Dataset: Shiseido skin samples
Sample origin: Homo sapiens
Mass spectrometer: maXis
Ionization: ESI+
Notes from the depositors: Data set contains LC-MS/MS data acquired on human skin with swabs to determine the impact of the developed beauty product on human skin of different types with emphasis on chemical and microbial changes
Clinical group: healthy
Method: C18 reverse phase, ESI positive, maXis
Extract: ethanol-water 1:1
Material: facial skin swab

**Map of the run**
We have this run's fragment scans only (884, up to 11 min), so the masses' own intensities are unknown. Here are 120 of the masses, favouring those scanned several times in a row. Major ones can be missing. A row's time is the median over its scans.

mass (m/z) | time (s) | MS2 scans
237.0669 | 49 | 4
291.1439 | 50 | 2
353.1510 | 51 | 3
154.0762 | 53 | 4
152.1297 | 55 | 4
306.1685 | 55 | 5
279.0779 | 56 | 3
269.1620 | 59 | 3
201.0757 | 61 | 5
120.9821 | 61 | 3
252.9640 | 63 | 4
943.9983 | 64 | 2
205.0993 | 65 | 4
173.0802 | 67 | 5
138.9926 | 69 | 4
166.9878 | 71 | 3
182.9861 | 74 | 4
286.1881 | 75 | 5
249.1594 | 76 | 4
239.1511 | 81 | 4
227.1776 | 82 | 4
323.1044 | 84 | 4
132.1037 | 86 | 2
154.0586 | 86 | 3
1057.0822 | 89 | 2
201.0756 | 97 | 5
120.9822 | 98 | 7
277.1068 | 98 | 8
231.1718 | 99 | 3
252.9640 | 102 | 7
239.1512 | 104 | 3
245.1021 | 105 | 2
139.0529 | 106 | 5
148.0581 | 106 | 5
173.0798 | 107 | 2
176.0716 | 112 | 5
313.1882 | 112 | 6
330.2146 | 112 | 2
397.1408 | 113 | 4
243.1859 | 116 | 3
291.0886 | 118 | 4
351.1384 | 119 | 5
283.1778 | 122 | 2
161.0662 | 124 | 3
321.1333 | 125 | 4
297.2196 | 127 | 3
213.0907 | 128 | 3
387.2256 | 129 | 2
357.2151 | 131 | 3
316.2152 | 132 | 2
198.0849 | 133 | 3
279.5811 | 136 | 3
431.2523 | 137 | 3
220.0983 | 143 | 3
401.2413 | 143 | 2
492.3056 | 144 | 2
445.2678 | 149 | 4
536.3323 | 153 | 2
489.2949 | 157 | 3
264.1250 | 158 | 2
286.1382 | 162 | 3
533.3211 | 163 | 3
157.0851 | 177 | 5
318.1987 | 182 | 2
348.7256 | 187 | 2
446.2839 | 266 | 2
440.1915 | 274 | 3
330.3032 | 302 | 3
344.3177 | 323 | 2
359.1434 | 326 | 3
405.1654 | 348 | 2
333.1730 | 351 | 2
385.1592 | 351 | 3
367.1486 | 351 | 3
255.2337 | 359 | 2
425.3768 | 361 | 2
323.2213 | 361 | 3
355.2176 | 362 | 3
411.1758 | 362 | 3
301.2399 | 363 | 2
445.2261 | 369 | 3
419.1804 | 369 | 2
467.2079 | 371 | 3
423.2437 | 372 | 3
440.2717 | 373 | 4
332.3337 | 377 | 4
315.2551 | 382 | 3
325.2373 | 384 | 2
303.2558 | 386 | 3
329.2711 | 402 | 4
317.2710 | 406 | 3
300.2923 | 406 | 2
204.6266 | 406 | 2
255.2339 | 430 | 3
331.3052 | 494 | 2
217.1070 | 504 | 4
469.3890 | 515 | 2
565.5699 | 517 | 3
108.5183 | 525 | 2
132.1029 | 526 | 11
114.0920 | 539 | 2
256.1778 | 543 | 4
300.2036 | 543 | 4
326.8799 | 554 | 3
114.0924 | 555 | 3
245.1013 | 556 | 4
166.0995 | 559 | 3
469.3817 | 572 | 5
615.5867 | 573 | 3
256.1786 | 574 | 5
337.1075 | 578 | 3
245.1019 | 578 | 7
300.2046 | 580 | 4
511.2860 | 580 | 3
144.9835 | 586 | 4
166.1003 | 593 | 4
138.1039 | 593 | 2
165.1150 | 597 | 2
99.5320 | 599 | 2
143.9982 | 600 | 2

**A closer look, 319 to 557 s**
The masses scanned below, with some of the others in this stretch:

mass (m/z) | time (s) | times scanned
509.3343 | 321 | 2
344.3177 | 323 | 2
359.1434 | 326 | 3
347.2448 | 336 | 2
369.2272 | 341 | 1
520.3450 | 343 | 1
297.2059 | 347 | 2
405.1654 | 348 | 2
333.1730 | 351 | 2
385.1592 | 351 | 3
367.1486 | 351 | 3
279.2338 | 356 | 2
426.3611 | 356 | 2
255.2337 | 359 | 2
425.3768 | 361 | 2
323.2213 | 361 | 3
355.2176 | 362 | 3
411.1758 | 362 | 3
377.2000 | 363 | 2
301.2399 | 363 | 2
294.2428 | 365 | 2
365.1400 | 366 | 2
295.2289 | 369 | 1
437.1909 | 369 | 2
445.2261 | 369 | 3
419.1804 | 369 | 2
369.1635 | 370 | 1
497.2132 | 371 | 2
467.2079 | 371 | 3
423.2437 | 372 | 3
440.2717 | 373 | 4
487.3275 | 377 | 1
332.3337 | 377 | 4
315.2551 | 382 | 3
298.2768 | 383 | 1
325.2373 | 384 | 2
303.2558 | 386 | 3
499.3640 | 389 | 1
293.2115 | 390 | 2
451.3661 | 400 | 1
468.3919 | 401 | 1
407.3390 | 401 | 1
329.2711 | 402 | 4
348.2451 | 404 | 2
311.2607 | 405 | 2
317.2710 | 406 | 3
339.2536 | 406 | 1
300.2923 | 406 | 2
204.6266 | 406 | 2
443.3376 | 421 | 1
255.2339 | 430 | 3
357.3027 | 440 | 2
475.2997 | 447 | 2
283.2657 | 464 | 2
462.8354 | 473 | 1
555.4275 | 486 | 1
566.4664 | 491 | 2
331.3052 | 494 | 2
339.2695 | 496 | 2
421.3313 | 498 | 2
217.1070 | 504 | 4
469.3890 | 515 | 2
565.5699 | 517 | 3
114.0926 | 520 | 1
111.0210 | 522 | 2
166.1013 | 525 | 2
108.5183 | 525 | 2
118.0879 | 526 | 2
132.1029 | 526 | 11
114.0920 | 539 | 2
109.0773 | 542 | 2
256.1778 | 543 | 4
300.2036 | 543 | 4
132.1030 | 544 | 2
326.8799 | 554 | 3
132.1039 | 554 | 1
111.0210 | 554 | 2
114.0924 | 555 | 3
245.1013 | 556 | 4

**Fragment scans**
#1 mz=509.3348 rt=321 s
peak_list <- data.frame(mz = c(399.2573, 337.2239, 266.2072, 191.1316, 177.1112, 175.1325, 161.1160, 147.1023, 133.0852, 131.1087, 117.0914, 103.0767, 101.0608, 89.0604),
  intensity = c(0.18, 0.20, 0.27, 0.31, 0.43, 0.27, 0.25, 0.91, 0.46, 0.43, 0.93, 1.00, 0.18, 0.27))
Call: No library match. Formula: undetermined. Low-mass fragments fit 89.0604 C4H9O2+. Often a marker: 89.0604 (polyethylene glycol unit); isomers are possible.

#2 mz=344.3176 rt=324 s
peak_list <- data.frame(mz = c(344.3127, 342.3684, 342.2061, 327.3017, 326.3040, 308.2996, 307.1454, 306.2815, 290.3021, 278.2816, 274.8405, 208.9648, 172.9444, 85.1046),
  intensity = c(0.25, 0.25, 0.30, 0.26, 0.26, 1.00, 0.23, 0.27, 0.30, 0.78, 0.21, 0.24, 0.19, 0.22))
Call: Tentative composition C20H42NO3+.

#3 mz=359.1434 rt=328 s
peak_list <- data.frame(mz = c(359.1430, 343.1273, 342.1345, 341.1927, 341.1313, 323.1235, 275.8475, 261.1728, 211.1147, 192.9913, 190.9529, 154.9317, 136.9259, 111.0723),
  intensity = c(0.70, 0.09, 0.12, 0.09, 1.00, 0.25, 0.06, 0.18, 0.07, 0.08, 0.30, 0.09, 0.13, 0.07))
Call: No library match. Formula: undetermined. Losses from the precursor: H2O to 341.1313, 2 H2O to 323.1235.

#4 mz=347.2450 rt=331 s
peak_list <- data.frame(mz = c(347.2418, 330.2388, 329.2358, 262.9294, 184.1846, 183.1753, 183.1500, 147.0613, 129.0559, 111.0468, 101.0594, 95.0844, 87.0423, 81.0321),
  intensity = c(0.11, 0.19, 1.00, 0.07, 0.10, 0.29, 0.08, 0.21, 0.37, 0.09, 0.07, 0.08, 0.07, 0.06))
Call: C18H35O6+; most likely C18H34O6 as [M+H]+. No structure assigned. A better scan would help confirm this. Estimated probability 0.77.
Possible structures for C18H34O6 [M+H]+ (probability): Sorbitan monolaurate, CCCCCCCCCCCC(=O)OCC(O)C1OCC(O)C1O: 0.35 | not listed: 0.65
Peak formulas, by exact mass: 81.0321 C5H5O+ | 87.0423 C4H7O2+ | 95.0844 C7H11+ | 101.0594 C5H9O2+ | 129.0559 C6H9O3+ | 183.1753 C12H23O+ | 329.2358 C18H33O5+ | 347.2418 precursor

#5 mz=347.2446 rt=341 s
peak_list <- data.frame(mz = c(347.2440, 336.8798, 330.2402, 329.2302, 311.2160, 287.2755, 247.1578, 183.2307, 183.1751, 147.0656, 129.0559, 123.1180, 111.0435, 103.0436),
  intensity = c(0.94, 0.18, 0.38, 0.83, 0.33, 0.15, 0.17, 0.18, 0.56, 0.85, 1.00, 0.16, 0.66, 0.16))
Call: C18H35O6+; most likely C18H34O6 as [M+H]+. No structure assigned. Estimated probability 0.76. Likely class: Fatty Acyls.
Possible structures for C18H34O6 [M+H]+ (probability): Sorbitan monolaurate, CCCCCCCCCCCC(=O)OCC(O)C1OCC(O)C1O: 0.46 | CCCCCCCCCCCC(=O)OC(CO)C1OCC(O)C1O: 0.05 | not listed: 0.49
Peak formulas, by exact mass: 111.0435 C6H7O2+ | 123.1180 C9H15+ | 129.0559 C6H9O3+ | 147.0656 C6H11O4+ | 183.1751 C12H23O+ | 329.2302 C18H33O5+ | 347.2440 precursor

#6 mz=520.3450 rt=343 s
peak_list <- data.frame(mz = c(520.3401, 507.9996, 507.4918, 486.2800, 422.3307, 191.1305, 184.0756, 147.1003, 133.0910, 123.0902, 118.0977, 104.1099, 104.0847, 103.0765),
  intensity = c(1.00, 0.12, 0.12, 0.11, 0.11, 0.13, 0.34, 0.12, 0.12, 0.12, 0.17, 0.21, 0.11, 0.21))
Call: Tentative composition C26H51NO7P+. A better scan would help confirm this.

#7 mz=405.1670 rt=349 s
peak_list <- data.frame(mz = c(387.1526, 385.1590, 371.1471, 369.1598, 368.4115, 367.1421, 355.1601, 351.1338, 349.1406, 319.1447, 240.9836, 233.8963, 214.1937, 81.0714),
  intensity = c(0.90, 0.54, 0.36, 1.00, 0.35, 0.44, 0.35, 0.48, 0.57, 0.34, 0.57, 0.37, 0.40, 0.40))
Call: Formula only (level 4): C21H25FN2O3S, [M+H]+.
Peak formulas, by exact mass: 81.0714 C6H9+ | 351.1338 C21H20FN2S+ | 371.1471 C20H23N2O3S+ | 385.1590 C21H25N2O3S+ | 387.1526 C21H24FN2O2S+

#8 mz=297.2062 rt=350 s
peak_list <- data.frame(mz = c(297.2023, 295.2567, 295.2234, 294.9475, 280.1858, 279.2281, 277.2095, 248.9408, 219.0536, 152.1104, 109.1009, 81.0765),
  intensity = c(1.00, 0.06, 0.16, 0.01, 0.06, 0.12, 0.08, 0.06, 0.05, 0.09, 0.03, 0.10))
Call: Tentative composition C15H30NaO4+. Another ion of the same compound would help confirm this.

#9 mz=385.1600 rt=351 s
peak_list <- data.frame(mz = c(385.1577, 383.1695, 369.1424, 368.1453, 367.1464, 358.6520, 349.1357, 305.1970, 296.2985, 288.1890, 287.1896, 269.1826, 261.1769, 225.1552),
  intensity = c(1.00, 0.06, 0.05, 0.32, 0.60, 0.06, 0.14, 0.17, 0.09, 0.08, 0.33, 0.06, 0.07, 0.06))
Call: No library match. Formula: undetermined. Losses from the precursor: H2O to 367.1464, 2 H2O to 349.1357.

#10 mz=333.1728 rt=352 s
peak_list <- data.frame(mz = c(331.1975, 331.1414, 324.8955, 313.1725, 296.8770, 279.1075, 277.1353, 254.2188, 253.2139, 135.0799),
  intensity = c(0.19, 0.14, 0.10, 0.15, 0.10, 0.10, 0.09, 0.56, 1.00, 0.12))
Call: Tentative composition C14H30NaO5S+. A better scan would help confirm this.

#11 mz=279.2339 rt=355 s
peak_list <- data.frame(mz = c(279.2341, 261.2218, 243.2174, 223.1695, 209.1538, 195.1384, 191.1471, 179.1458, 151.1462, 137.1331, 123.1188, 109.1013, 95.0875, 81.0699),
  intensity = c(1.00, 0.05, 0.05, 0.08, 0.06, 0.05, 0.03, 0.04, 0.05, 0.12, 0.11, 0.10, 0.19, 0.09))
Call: Ion formula C18H31O2+; adduct and structure open. Estimated probability 1.00. Likely class: Fatty Acyls.
Peak formulas, by exact mass: 81.0699 C6H9+ | 95.0875 C7H11+ | 109.1013 C8H13+ | 123.1188 C9H15+ | 137.1331 C10H17+ | 195.1384 C12H19O2+ | 209.1538 C13H21O2+ | 223.1695 C14H23O2+ | 261.2218 C18H29O+ | 279.2341 precursor

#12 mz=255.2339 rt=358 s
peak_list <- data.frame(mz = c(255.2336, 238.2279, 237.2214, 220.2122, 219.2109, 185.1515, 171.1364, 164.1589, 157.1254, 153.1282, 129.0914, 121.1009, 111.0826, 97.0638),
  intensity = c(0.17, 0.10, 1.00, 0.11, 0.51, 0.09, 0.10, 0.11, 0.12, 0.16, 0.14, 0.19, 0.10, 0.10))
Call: Tentative composition C16H31O2+. Estimated probability 0.84.
Possible structures for C16H30O2 [M+H]+ (probability): 5-Dodecyldihydro-2(3H)-furanone, CCCCCCCCCCCCC1CCC(=O)O1: 0.14 | not listed: 0.86
Peak formulas, by exact mass: 97.0638 C6H9O+ | 121.1009 C9H13+ | 129.0914 C7H13O2+ | 153.1282 C10H17O+ | 171.1364 C10H19O2+ | 219.2109 C16H27+ | 237.2214 C16H29O+ | 255.2336 precursor

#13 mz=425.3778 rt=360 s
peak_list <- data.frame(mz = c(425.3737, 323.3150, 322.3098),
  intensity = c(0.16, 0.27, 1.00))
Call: [M+H]+ of C25H48N2O3; a weak lead is CCCCCCCCC=CCCCCCCCC(=O)NCCC[N+](C)(C)CC(=O)[O-] or something close to it. Estimated probability 0.68.
Peak formulas, by exact mass: 322.3098 C21H40NO+ | 425.3737 precursor

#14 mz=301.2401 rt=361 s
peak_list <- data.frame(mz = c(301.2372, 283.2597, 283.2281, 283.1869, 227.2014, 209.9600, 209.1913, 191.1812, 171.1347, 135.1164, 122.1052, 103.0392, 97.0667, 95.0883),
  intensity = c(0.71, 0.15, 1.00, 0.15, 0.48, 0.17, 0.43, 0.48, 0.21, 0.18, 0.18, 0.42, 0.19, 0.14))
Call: Probably MG 14:1, C17H32O4, as [M+H]+. Estimated probability 0.74.
Peak formulas, by exact mass: 97.0667 C6H9O+ | 103.0392 C4H7O3+ | 135.1164 C10H15+ | 191.1812 C14H23+ | 209.1913 C14H25O+ | 227.2014 C14H27O2+ | 283.2281 C17H31O3+ | 301.2372 precursor

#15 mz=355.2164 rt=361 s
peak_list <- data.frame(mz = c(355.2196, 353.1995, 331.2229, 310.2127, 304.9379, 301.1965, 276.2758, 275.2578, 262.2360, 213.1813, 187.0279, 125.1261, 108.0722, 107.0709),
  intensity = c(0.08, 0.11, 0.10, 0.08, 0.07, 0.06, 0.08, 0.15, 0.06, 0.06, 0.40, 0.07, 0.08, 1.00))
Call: Likely 2-(2-dodecoxyethoxy)ethyl hydrogen sulfate, CCCCCCCCCCCCOCCOCCOS(=O)(=O)O or a close isomer (C16H34O6S, [M+H]+). Estimated probability 0.70.
Peak formulas, by exact mass: 107.0709 C4H11O3+ | 187.0279 C4H11O6S+ | 275.2578 C16H35O3+

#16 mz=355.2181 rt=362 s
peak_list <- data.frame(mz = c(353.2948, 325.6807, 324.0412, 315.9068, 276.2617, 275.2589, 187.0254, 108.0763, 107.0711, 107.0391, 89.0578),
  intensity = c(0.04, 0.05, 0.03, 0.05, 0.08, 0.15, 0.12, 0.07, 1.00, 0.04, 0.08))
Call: Tentative composition C16H35O6S+. Another ion of the same compound would help confirm this. Estimated probability 0.71.
Peak formulas, by exact mass: 107.0711 C4H11O3+ | 275.2589 C16H35O3+

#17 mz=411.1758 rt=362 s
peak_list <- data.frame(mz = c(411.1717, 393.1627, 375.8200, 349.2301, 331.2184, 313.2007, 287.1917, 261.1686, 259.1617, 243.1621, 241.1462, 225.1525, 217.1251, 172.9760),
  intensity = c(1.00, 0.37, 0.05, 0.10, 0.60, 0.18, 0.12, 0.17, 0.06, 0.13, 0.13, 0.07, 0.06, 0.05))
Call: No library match. Formula candidates: C23H27N2O3S+, score 0.09. Losses from the precursor: H2O to 393.1627, SO3 to 331.2184, H3PO4 to 313.2007.

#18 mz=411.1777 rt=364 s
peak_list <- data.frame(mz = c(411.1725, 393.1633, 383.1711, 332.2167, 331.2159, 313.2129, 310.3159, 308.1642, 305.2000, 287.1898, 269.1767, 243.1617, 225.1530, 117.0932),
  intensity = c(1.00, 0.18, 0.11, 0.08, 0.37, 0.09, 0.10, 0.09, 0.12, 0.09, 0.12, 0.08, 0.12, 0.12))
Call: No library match. Formula candidates: C20H31N2O3S2+, score 0.09.

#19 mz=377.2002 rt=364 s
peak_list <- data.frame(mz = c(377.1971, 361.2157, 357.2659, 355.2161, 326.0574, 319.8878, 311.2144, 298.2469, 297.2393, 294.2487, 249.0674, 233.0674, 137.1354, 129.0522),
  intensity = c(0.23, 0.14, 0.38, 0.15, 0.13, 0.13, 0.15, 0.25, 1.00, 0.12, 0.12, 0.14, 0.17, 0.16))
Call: Comes out with scan 15, and the two masses fit one molecule, C16H34O6S, as [M+H]+ there and [M+Na]+ here. That would make the ion C16H34NaO6S+.

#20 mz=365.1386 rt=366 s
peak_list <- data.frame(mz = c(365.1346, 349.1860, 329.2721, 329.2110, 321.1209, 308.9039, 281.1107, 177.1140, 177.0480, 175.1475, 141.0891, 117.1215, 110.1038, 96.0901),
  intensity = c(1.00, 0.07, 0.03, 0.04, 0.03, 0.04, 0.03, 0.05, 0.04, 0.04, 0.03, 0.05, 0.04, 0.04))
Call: Tentative composition C20H22NaO5+. Another ion of the same compound would help confirm this.

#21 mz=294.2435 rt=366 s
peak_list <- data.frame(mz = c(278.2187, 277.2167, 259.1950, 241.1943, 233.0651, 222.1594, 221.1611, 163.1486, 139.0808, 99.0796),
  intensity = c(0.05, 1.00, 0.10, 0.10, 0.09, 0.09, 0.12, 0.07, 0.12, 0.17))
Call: Tentative composition C18H32NO2+. Estimated probability 0.87.
Peak formulas, by exact mass: 99.0796 C6H11O+ | 163.1486 C12H19+ | 241.1943 C18H25+ | 277.2167 C18H29O2+

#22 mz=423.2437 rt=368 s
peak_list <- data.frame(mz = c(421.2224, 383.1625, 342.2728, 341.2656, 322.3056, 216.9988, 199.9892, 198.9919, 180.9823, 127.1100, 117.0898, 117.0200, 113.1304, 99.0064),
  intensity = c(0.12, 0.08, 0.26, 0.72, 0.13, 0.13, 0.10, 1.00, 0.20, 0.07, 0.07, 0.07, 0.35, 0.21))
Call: [M+H]+ of C20H38O7S; best candidate, uncertain: Docusate, CCCCC(CC)COC(=O)CC(C(=O)OCC(CC)CCCC)S(=O)(=O)O. A better scan would help confirm this. Estimated probability 0.51.
Possible structures for C20H38O7S [M+H]+ (probability): Docusate, CCCCC(CC)COC(=O)CC(C(=O)OCC(CC)CCCC)S(=O)(=O)O: 0.51 | 1,4-dioctoxy-1,4-dioxobutane-2-sulfonic acid, CCCCCCCCOC(=O)CC(C(=O)OCCCCCCCC)S(=O)(=O)O: 0.06 | not listed: 0.43
Peak formulas, by exact mass: 99.0064 C4H3O3+ | 117.0200 C4H5O4+ | 117.0898 C6H13O2+ | 127.1100 C8H15O+ | 180.9823 C4H5O6S+ | 198.9919 C4H7O7S+ | 341.2656 C20H37O4+

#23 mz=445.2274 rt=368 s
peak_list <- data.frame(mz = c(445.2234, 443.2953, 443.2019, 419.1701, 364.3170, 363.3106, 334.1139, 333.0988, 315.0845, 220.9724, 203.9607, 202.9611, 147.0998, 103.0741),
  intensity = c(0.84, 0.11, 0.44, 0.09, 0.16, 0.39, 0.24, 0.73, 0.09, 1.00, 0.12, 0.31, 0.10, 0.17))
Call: Elutes with scan 22, and the two masses fit one molecule, C20H38O7S, as [M+H]+ there and [M+Na]+ here. [M+Na]+ of C20H38O7S; best candidate, uncertain: Docusate, CCCCC(CC)COC(=O)CC(C(=O)OCC(CC)CCCC)S(=O)(=O)O. Estimated probability 0.60. Likely class: Fatty Acyls. A better scan would help confirm this.
Possible structures for C20H38O7S [M+Na]+ (probability): Docusate, CCCCC(CC)COC(=O)CC(C(=O)OCC(CC)CCCC)S(=O)(=O)O: 0.60 | CCC(C)CC(C)(C)OC(=O)CC(C(=O)OC(C)(C)CC(C)CC)S(=O)(=O)O: 0.05 | CCCCCC(C)(C)OC(=O)CC(C(=O)OC(C)(C)CCCCC)S(=O)(=O)O: 0.04 | CCCC(C)C(CC)OC(=O)CC(C(=O)OC(CC)C(C)CCC)S(=O)(=O)O: 0.03 | not listed: 0.28
Peak formulas, by exact mass: 103.0741 C5H11O2+ | 202.9611 C4H4NaO6S+ | 220.9724 C4H6NaO7S+ | 315.0845 C12H20NaO6S+ | 333.0988 C12H22NaO7S+ | 445.2234 precursor

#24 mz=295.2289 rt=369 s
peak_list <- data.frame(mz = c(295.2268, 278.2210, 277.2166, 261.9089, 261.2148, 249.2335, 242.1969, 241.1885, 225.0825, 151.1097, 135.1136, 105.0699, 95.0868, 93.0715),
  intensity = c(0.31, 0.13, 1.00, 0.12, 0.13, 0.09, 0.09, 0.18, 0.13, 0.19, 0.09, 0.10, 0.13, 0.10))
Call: C18H31O3+; most likely C18H30O3 as [M+H]+. No structure assigned. Estimated probability 0.90.
Peak formulas, by exact mass: 93.0715 C7H9+ | 95.0868 C7H11+ | 105.0699 C8H9+ | 277.2166 C18H29O2+ | 295.2268 precursor

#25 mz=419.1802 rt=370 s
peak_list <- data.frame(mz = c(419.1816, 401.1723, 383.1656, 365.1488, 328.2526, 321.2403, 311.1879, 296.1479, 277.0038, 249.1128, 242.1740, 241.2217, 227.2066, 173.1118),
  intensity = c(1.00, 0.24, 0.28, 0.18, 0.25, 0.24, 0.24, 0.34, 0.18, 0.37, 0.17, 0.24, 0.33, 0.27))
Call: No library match. Formula: undetermined. Losses from the precursor: H2O to 401.1723, 3 H2O to 365.1488.

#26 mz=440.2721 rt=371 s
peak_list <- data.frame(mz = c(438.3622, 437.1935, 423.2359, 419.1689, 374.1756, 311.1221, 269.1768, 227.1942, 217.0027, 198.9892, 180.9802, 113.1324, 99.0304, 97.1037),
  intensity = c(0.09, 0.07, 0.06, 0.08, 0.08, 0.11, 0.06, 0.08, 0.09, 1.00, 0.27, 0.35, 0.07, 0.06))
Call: Comes out with scan 22, and together they fit one molecule, C20H38O7S, as [M+H]+ there and [M+NH4]+ here. So this ion is probably C20H42NO7S+.
Peak formulas, by exact mass: 113.1324 C8H17+ | 180.9802 C4H5O6S+

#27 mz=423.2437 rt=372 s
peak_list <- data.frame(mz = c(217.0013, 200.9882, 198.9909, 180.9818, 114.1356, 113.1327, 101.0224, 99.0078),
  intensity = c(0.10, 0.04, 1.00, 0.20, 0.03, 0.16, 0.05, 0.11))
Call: [M+H]+ of C20H38O7S; best candidate, uncertain: Docusate, CCCCC(CC)COC(=O)CC(C(=O)OCC(CC)CCCC)S(=O)(=O)O. Estimated probability 0.65. Likely class: Fatty Acyls.
Possible structures for C20H38O7S [M+H]+ (probability): Docusate, CCCCC(CC)COC(=O)CC(C(=O)OCC(CC)CCCC)S(=O)(=O)O: 0.65 | CC(COC(=O)CC(C(=O)OCC(C)CC(C)(C)C)S(=O)(=O)O)CC(C)(C)C: 0.04 | CC(C)CCCC(C)OC(=O)CC(C(=O)OC(C)CCCC(C)C)S(=O)(=O)O: 0.04 | 1,4-dioctoxy-1,4-dioxobutane-2-sulfonic acid, CCCCCCCCOC(=O)CC(C(=O)OCCCCCCCC)S(=O)(=O)O: 0.03 | 1,4-di(octan-3-yloxy)-1,4-dioxobutane-2-sulfonic acid, CCCCCC(CC)OC(=O)CC(C(=O)OC(CC)CCCCC)S(=O)(=O)O: 0.03 | not listed: 0.21
Peak formulas, by exact mass: 99.0078 C4H3O3+ | 101.0224 C4H5O3+ | 113.1327 C8H17+ | 180.9818 C4H5O6S+ | 198.9909 C4H7O7S+

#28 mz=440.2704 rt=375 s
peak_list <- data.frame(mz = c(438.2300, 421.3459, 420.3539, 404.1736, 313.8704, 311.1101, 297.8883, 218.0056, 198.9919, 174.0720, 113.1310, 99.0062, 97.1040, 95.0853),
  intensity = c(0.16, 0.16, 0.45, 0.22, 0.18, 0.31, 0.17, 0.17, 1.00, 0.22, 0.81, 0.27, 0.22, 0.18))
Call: Comes out with scan 22, and together they fit one molecule, C20H38O7S, as [M+H]+ there and [M+NH4]+ here. The ion is then C20H42NO7S+.
Peak formulas, by exact mass: 95.0853 C7H11+ | 99.0062 C4H3O3+ | 113.1310 C8H17+ | 198.9919 C4H7O7S+

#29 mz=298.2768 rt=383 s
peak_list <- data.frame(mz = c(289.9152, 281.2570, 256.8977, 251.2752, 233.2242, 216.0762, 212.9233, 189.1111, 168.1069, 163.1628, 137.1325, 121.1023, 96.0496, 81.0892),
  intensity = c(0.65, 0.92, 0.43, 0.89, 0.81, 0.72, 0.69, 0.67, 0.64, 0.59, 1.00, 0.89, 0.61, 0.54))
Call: Tentative composition C18H36NO2+. A better scan would help confirm this.

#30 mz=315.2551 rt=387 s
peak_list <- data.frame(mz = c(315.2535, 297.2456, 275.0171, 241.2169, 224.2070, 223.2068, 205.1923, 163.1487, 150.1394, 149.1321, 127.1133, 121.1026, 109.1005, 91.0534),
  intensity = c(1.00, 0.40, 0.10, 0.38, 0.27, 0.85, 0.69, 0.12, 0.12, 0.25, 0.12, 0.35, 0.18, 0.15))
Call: C18H35O4+; most likely C18H34O4 as [M+H]+. No structure assigned. Estimated probability 0.91. Likely class: Glycerolipids.
Peak formulas, by exact mass: 91.0534 C7H7+ | 109.1005 C8H13+ | 121.1026 C9H13+ | 127.1133 C8H15O+ | 149.1321 C11H17+ | 163.1487 C12H19+ | 223.2068 C15H27O+ | 241.2169 C15H29O2+ | 297.2456 C18H33O3+ | 315.2535 precursor

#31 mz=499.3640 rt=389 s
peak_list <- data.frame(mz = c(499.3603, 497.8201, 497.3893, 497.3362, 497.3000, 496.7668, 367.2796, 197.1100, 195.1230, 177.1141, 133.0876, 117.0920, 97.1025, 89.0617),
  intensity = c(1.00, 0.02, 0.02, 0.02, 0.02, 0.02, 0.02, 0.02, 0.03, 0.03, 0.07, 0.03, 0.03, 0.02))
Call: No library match. Formula: undetermined. Low-mass fragments fit 97.1025 C7H13+, 89.0617 C4H9O2+. Often a marker: 89.0617 (polyethylene glycol unit); isomers are possible.

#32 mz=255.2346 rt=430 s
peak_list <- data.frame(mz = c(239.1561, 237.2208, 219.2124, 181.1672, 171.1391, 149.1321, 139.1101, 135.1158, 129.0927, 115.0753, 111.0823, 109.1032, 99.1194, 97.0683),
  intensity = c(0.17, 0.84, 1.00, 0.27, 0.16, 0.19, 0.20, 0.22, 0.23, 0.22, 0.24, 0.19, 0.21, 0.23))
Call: Ion formula C16H31O2+; adduct and structure open. Estimated probability 0.96.
Peak formulas, by exact mass: 109.1032 C8H13+ | 111.0823 C7H11O+ | 115.0753 C6H11O2+ | 129.0927 C7H13O2+ | 135.1158 C10H15+ | 139.1101 C9H15O+ | 171.1391 C10H19O2+ | 219.2124 C16H27+ | 237.2208 C16H29O+

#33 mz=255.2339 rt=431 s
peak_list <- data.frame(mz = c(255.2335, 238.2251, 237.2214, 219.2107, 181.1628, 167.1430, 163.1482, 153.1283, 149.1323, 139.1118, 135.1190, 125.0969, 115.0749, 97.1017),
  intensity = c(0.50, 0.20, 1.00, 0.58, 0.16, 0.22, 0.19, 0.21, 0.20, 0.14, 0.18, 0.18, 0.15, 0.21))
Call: Ion formula C16H31O2+; adduct and structure open. Estimated probability 1.00.
Peak formulas, by exact mass: 97.1017 C7H13+ | 115.0749 C6H11O2+ | 125.0969 C8H13O+ | 139.1118 C9H15O+ | 153.1283 C10H17O+ | 167.1430 C11H19O+ | 219.2107 C16H27+ | 237.2214 C16H29O+ | 255.2335 precursor

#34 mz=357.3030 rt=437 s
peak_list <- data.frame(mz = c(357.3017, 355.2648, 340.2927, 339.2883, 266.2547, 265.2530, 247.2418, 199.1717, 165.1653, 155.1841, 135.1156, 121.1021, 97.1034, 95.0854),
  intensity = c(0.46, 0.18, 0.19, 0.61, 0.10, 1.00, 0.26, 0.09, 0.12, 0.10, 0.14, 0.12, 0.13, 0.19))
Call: C21H41O4+; most likely C21H40O4 as [M+H]+. No structure assigned. Estimated probability 0.94. Likely class: Glycerolipids.
Peak formulas, by exact mass: 95.0854 C7H11+ | 121.1021 C9H13+ | 135.1156 C10H15+ | 165.1653 C12H21+ | 199.1717 C12H23O2+ | 247.2418 C18H31+ | 265.2530 C18H33O+ | 339.2883 C21H39O3+ | 357.3017 precursor

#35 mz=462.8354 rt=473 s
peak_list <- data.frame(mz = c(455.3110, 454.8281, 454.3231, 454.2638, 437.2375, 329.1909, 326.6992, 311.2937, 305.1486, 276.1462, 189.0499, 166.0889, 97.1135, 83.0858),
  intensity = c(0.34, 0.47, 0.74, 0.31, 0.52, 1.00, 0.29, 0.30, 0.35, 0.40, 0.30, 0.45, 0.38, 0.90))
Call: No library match. Formula: undetermined. Low-mass fragments fit 83.0858 C6H11+.

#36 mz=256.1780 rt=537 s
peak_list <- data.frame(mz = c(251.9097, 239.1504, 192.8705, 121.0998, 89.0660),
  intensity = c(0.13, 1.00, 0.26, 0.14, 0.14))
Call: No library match. Formula: undetermined. Losses from the precursor: NH3 to 239.1504.

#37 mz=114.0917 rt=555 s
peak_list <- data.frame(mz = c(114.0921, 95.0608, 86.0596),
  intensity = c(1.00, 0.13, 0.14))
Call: C6H12NO+; most likely C6H11NO as [M+H]+. No structure assigned. Estimated probability 0.94.
Possible structures for C6H11NO [M+H]+ (probability): 1-Ethyl-2-pyrrolidinone, CCN1CCCC1=O: 0.12 | not listed: 0.88
Peak formulas, by exact mass: 86.0596 C4H8NO+ | 114.0921 precursor

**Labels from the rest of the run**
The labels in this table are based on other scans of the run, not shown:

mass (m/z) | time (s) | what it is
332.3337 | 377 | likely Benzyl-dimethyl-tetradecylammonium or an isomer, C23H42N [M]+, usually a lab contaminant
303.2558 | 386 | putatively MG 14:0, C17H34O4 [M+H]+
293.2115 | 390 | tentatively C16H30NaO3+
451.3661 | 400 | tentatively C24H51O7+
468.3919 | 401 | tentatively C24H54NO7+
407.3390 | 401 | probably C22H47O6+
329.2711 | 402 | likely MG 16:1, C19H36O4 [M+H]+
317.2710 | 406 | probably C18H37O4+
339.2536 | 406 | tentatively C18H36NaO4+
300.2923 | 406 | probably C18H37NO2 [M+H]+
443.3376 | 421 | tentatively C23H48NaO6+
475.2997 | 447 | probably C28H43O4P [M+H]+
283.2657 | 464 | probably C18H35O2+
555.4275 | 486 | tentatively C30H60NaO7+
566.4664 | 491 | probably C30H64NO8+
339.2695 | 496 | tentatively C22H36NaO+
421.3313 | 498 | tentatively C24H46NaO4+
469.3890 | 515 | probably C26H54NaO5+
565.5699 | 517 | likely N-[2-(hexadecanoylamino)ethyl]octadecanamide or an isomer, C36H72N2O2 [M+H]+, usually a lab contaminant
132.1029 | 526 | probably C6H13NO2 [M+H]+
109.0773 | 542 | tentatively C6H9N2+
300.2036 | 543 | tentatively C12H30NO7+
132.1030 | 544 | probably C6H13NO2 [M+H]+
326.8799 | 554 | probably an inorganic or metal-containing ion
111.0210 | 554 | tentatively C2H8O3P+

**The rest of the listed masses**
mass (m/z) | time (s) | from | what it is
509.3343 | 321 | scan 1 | unassigned
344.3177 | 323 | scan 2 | tentatively C20H42NO3+
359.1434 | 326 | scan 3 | unassigned
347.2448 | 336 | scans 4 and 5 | probably C18H34O6 [M+H]+
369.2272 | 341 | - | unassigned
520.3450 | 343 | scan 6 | tentatively C26H51NO7P+
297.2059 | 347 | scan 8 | tentatively C15H30NaO4+
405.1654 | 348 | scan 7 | probably C21H25FN2O3S [M+H]+
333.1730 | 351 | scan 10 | tentatively C14H30NaO5S+
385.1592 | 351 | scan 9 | unassigned
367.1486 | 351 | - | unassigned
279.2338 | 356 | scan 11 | C18H31O2+
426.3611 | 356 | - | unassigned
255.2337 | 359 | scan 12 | tentatively C16H31O2+
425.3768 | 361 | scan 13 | tentatively CCCCCCCCC=CCCCCCCCC(=O)NCCC[N+](C)(C)CC(=O)[O-] or an isomer, C25H48N2O3 [M+H]+, usually a lab contaminant
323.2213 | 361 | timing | probably [M+Na]+ of the molecule that gives 301.2399 (likely MG 14:1)
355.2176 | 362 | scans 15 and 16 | likely 2-(2-dodecoxyethoxy)ethyl hydrogen sulfate or an isomer, C16H34O6S [M+H]+, usually a lab contaminant
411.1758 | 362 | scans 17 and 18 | unassigned
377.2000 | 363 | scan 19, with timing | probably [M+Na]+ of the molecule that gives 355.2176 (likely 2-(2-dodecoxyethoxy)ethyl hydrogen sulfate or an isomer), usually a lab contaminant
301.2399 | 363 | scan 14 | likely MG 14:1, C17H32O4 [M+H]+
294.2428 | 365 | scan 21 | tentatively C18H32NO2+
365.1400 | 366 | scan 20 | tentatively C20H22NaO5+
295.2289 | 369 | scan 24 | probably C18H30O3 [M+H]+
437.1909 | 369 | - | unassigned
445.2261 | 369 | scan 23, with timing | probably [M+Na]+ of the molecule that gives 423.2437 (tentatively Docusate), usually a lab contaminant
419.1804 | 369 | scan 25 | unassigned
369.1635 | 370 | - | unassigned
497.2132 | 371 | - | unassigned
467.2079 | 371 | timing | probably [M+2Na-H]+ of the molecule that gives 423.2437 (tentatively Docusate), usually a lab contaminant
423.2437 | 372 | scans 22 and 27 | tentatively Docusate, C20H38O7S [M+H]+, usually a lab contaminant
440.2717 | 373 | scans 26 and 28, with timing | probably [M+NH4]+ of the molecule that gives 423.2437 (tentatively Docusate), usually a lab contaminant
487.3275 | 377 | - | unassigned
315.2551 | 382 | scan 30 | probably C18H34O4 [M+H]+
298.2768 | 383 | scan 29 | tentatively C18H36NO2+
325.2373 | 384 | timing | probably [M+Na]+ of the molecule that gives 303.2558 (putatively MG 14:0)
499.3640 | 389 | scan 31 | unassigned
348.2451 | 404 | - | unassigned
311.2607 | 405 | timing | probably [M+H-H2O]+ of the molecule that gives 329.2711 (likely MG 16:1)
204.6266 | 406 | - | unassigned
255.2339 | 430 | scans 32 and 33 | C16H31O2+
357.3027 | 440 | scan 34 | probably C21H40O4 [M+H]+
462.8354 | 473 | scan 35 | unassigned
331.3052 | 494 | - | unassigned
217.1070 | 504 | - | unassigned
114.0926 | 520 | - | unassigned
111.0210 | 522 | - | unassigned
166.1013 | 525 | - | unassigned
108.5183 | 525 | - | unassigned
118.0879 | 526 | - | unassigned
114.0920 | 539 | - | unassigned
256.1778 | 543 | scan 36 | unassigned
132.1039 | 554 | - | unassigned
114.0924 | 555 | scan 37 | probably C6H11NO [M+H]+
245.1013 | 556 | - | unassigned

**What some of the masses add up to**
- At 362 s, 2 masses probably come from one molecule, likely 2-(2-dodecoxyethoxy)ethyl hydrogen sulfate or an isomer (C16H34O6S), usually a lab contaminant: 355.2176 [M+H]+ and 377.2000 [M+Na]+.
- At 363 s, 2 masses probably come from one molecule, likely MG 14:1 (C17H32O4): 301.2399 [M+H]+ and 323.2213 [M+Na]+.
- At 372 s, 4 masses probably come from one molecule, tentatively Docusate (C20H38O7S), usually a lab contaminant: 423.2437 [M+H]+, 445.2261 [M+Na]+, 440.2717 [M+NH4]+ and 467.2079 [M+2Na-H]+.
- At 386 s, 2 masses probably come from one molecule, putatively MG 14:0 (C17H34O4): 303.2558 [M+H]+ and 325.2373 [M+Na]+.
- At 402 s, 2 masses probably come from one molecule, likely MG 16:1 (C19H36O4): 329.2711 [M+H]+ and 311.2607 [M+H-H2O]+.